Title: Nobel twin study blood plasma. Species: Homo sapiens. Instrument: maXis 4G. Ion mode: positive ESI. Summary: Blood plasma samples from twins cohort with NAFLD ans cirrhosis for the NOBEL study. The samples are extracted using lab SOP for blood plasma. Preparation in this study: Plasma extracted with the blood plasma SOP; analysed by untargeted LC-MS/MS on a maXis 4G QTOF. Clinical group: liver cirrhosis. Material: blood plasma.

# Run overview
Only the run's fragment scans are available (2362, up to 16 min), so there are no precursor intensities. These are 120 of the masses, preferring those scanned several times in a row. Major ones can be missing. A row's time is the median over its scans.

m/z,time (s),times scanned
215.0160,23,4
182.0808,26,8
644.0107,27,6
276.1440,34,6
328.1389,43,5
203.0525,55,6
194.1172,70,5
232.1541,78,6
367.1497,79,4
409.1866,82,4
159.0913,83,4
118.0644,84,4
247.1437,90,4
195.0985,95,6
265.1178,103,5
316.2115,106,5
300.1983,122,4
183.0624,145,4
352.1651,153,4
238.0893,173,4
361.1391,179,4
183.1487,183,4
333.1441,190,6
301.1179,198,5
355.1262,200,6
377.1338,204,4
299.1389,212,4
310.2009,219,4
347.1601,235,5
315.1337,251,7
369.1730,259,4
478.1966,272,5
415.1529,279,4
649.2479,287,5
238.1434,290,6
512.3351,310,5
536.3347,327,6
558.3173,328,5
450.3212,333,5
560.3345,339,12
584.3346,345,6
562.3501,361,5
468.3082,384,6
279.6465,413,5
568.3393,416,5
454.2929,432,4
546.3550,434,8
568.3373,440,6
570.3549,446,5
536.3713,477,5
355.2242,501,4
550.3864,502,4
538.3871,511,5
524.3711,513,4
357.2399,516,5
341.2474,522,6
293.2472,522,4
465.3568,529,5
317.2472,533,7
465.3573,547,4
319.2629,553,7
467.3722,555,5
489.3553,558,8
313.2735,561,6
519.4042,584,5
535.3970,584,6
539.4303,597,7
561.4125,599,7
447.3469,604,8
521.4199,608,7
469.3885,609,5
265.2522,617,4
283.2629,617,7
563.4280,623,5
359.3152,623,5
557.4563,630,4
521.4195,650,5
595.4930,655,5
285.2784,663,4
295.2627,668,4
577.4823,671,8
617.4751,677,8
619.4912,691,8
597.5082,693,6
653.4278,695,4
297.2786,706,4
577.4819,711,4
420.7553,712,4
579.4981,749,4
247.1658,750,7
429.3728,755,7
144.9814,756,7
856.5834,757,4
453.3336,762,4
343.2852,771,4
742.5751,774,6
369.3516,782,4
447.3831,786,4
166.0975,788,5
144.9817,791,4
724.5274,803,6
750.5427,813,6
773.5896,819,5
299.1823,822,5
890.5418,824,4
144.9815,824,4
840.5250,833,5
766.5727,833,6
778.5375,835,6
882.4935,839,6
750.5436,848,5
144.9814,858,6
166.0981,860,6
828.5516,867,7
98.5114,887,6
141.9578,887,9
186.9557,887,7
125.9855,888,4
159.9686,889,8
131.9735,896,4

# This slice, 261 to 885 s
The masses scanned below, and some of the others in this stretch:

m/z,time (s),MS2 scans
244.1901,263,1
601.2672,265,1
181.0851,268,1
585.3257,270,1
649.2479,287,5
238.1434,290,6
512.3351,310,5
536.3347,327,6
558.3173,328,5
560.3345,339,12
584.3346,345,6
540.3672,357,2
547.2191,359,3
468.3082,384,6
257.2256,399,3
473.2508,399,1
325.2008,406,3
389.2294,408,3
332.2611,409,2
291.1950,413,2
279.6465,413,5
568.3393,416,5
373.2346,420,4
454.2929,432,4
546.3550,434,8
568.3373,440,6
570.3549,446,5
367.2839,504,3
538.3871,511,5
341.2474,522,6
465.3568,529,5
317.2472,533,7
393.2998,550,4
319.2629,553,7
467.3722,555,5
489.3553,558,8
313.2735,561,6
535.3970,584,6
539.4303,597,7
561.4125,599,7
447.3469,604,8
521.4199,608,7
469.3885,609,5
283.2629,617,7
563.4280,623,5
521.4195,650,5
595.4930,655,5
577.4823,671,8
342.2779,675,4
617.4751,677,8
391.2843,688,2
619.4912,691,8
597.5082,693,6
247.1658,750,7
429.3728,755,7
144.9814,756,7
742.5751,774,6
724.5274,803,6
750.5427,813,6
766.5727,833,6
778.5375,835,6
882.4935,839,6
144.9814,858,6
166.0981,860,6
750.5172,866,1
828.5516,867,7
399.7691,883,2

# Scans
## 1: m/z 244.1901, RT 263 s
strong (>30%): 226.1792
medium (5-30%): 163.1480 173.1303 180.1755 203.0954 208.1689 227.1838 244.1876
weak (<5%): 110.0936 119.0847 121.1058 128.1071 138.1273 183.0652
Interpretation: [M+H]+ of C13H25NO3; a weak lead is N-Undecanoylglycine, CCCCCCCCCCC(=O)NCC(=O)O or something close to it. This scan alone may not settle the call.
Annotated peaks: 244.1876 = C13H26NO3+ precursor | 226.1792 = C13H24NO2+ | 208.1689 = C13H22NO+ | 163.1480 = C12H19+ | 119.0847 = C9H11+
Candidates for C13H25NO3 [M+H]+, with the chance of each: 0.46 N-Undecanoylglycine, CCCCCCCCCCC(=O)NCC(=O)O | 0.54 other

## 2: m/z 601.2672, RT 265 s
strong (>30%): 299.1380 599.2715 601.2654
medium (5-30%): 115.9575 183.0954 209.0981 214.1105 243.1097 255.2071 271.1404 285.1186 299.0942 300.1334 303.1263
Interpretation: Tentative composition C28H42N4NaO7S+.
Annotated peaks: 601.2654 = C28H42N4NaO7S+ precursor | 271.1404 = C14H20N2NaO2+ | 243.1097 = C12H16N2NaO2+ | 209.0981 = C12H17OS+

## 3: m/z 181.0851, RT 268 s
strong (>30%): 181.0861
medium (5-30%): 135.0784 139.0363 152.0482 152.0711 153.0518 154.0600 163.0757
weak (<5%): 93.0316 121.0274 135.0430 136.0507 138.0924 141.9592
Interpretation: Tentative composition C10H13O3+.

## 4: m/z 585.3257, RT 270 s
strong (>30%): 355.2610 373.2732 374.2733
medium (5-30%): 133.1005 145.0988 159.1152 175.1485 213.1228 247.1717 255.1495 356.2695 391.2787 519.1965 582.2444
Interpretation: [M+H]+ of C30H48O11; a weak lead is Cholic acid glucuronide, CC(CCC(=O)O)C1CCC2C3C(O)CC4CC(OC5OC(C(=O)O)C(O)C(O)C5O)CCC4(C)C3CC(O)C12C or something close to it.

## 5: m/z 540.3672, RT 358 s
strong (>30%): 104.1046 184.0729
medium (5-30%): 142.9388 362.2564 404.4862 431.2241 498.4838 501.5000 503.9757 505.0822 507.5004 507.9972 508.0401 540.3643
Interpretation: Composition C26H55NO8P+; not identified further. This scan alone may not settle the call. Some main peaks are unassigned, so the spectrum may be mixed.

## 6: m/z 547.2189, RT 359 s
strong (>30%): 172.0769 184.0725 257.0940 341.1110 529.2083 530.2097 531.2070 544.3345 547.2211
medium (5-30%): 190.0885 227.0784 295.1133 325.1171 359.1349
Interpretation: Neutral losses: H2O to 529.2083. Formula candidates: C27H33F2N4O4S+, score 0.16; C24H36N4NaO7S+, score 0.14. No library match.

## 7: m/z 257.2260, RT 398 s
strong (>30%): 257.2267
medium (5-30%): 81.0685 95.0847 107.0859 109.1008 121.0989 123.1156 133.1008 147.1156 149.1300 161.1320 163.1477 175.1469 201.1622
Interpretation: Composition C19H29+; not identified further.
Annotated peaks: 257.2267 = C19H29+ precursor | 201.1622 = C15H21+ | 175.1469 = C13H19+ | 163.1477 = C12H19+ | 161.1320 = C12H17+ | 147.1156 = C11H15+ | 133.1008 = C10H13+ | 123.1156 = C9H15+ | 109.1008 = C8H13+ | 107.0859 = C8H11+ | 95.0847 = C7H11+
Candidates, with the chance of each: 0.08 Androstane-3,17-diol, CC12CCC3C(CCC4CC(O)CCC43C)C1CCC2O as [M+H-2H2O]+ | 0.08 CC12CCCC1C1CC=C3CC(O)CCC3(C)C1CC2 as [M+H-H2O]+ | 0.08 CC12CCCC=C1CCC1C2CCC2(C)C(O)CCC12 as [M+H-H2O]+ | 0.76 other

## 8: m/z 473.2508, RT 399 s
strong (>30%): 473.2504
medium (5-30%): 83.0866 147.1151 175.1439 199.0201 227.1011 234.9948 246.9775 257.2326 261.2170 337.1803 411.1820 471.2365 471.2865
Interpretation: No formula scored well. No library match.

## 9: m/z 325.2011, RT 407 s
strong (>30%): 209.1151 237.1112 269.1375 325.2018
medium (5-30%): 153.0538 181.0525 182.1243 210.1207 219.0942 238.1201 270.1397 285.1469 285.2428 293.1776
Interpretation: Neutral losses: C4H8 to 269.1375. Small ions: 153.0538 C8H9O3+. No formula scored well. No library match.

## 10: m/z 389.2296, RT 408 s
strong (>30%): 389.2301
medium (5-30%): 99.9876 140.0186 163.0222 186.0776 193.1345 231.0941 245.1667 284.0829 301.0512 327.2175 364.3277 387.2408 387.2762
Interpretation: Tentative composition C21H34NaO5+. This scan alone may not settle the call. Some main peaks are unassigned, so the spectrum may be mixed.

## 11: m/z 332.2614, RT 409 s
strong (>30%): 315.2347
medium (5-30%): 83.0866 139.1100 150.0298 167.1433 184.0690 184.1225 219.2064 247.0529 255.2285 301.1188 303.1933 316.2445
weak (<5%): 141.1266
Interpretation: Tentative composition C18H38NO2S+.
Annotated peaks: 315.2347 = C18H35O2S+ | 141.1266 = C9H17O+

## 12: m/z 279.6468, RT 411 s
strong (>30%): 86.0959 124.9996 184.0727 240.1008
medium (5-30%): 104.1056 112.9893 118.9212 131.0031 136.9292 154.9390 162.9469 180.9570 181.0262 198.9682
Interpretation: No formula scored well. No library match.

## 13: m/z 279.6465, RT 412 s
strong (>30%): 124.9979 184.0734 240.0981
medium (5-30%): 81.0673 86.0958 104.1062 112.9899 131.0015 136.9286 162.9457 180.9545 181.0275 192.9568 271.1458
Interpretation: No formula scored well. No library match.

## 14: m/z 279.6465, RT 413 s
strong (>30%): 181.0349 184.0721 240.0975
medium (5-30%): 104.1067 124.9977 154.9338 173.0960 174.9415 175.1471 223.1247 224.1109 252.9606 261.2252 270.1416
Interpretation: No formula scored well. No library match.

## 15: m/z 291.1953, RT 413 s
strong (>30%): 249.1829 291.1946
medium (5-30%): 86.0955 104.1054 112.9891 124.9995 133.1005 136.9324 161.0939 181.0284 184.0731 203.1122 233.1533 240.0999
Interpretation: Tentative composition C18H27O3+.
Annotated peaks: 291.1946 = C18H27O3+ precursor | 249.1829 = C16H25O2+ | 233.1533 = C15H21O2+ | 133.1005 = C10H13+

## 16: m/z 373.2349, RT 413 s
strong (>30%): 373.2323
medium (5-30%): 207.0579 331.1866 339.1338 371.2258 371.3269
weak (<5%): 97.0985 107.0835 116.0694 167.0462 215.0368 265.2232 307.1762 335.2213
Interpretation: Tentative composition C21H34NaO4+. This scan alone may not settle the call.

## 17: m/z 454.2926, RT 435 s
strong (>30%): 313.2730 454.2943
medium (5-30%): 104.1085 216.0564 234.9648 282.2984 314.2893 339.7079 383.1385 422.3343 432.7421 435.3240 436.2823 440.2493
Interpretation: Level 4: C21H45NO7P+.
Annotated peaks: 454.2943 = C21H45NO7P+ precursor | 436.2823 = C21H43NO6P+ | 313.2730 = C19H37O3+

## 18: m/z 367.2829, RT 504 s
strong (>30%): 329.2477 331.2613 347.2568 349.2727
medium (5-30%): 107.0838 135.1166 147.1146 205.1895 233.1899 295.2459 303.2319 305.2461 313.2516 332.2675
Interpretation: Composition C22H39O4+; not identified further.
Annotated peaks: 349.2727 = C22H37O3+ | 331.2613 = C22H35O2+ | 313.2516 = C22H33O+ | 305.2461 = C20H33O2+ | 303.2319 = C20H31O2+ | 233.1899 = C16H25O+ | 135.1166 = C10H15+

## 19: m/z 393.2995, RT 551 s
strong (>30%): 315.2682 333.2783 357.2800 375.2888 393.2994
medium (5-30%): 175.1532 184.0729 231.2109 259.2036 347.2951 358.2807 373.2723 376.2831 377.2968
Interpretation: Composition C24H41O4+; not identified further.
Annotated peaks: 393.2994 = C24H41O4+ precursor | 375.2888 = C24H39O3+ | 333.2783 = C22H37O2+ | 315.2682 = C22H35O+ | 259.2036 = C18H27O+ | 231.2109 = C17H27+

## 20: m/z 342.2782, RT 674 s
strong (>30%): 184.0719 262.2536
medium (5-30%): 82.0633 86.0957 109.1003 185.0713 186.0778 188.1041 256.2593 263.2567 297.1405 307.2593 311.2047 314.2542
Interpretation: Small ions: 109.1003 C8H13+, 86.0957 C5H12N+. No formula scored well. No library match.

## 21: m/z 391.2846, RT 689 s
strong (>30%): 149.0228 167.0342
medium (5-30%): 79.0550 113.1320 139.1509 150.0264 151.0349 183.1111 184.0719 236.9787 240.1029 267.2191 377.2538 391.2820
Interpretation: Composition C24H39O4+; not identified further. Class: Benzene and substituted derivatives.
Annotated peaks: 391.2820 = C24H39O4+ precursor | 167.0342 = C8H7O4+ | 149.0228 = C8H5O3+ | 113.1320 = C8H17+

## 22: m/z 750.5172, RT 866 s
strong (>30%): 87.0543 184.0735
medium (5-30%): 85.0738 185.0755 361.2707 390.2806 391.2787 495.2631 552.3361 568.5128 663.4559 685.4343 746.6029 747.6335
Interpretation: Tentative composition C41H78KNO6P+. Another ion of the same compound would help confirm this. Some main peaks are unassigned, so the spectrum may be mixed.

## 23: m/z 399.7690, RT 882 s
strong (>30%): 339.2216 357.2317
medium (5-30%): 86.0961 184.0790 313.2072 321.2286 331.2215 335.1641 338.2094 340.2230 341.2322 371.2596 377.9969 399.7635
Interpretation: Small ions: 86.0961 C5H12N+. Commonly read as 86.0961 (leucine or isoleucine immonium), though other structures fit. No formula scored well. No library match.

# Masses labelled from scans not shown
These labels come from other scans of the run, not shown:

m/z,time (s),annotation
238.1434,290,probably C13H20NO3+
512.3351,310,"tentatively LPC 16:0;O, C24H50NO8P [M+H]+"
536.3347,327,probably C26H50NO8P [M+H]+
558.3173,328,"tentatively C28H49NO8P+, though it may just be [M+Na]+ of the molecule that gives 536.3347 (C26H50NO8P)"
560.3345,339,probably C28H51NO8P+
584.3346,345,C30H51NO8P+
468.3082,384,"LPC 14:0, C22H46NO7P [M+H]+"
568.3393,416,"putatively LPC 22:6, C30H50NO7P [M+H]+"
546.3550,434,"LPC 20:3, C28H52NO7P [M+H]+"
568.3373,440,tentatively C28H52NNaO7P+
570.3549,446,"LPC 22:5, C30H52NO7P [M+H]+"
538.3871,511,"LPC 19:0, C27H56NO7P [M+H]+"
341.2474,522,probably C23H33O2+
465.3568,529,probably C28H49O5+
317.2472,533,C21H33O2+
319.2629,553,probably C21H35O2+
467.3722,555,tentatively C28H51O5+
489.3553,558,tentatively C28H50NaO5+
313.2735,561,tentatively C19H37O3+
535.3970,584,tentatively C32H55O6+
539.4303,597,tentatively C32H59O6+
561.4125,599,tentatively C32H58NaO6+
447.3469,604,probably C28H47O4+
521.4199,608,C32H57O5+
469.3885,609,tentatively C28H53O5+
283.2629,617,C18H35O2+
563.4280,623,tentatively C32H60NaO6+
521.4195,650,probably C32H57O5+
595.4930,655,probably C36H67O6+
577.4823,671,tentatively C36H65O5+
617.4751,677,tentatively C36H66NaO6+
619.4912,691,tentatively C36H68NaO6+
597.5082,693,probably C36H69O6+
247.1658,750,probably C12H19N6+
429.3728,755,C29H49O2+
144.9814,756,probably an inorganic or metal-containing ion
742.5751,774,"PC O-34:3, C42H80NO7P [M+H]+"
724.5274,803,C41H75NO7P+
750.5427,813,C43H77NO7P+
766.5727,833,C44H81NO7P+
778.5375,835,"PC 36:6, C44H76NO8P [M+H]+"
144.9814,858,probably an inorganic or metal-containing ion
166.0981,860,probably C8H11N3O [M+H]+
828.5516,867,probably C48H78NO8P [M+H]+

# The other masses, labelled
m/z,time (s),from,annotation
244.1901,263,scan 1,"tentatively N-Undecanoylglycine or an isomer, C13H25NO3 [M+H]+"
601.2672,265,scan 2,tentatively C28H42N4NaO7S+
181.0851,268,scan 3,tentatively C10H13O3+
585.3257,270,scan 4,"tentatively Cholic acid glucuronide or an isomer, C30H48O11 [M+H]+"
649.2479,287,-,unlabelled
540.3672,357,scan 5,probably C26H55NO8P+ (the spectrum may be mixed)
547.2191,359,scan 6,unlabelled
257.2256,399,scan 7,C19H29+
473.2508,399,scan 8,unlabelled
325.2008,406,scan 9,unlabelled
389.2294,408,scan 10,tentatively C21H34NaO5+ (the spectrum may be mixed)
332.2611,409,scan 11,tentatively C18H38NO2S+
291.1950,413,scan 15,tentatively C18H27O3+
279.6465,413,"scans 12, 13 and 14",unlabelled
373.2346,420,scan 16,tentatively C21H34NaO4+
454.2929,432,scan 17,C21H45NO7P+
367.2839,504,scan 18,C22H39O4+
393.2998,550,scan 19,C24H41O4+
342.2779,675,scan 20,unlabelled
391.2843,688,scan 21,C24H39O4+
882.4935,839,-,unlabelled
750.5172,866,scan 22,tentatively C41H78KNO6P+ (the spectrum may be mixed)
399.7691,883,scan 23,unlabelled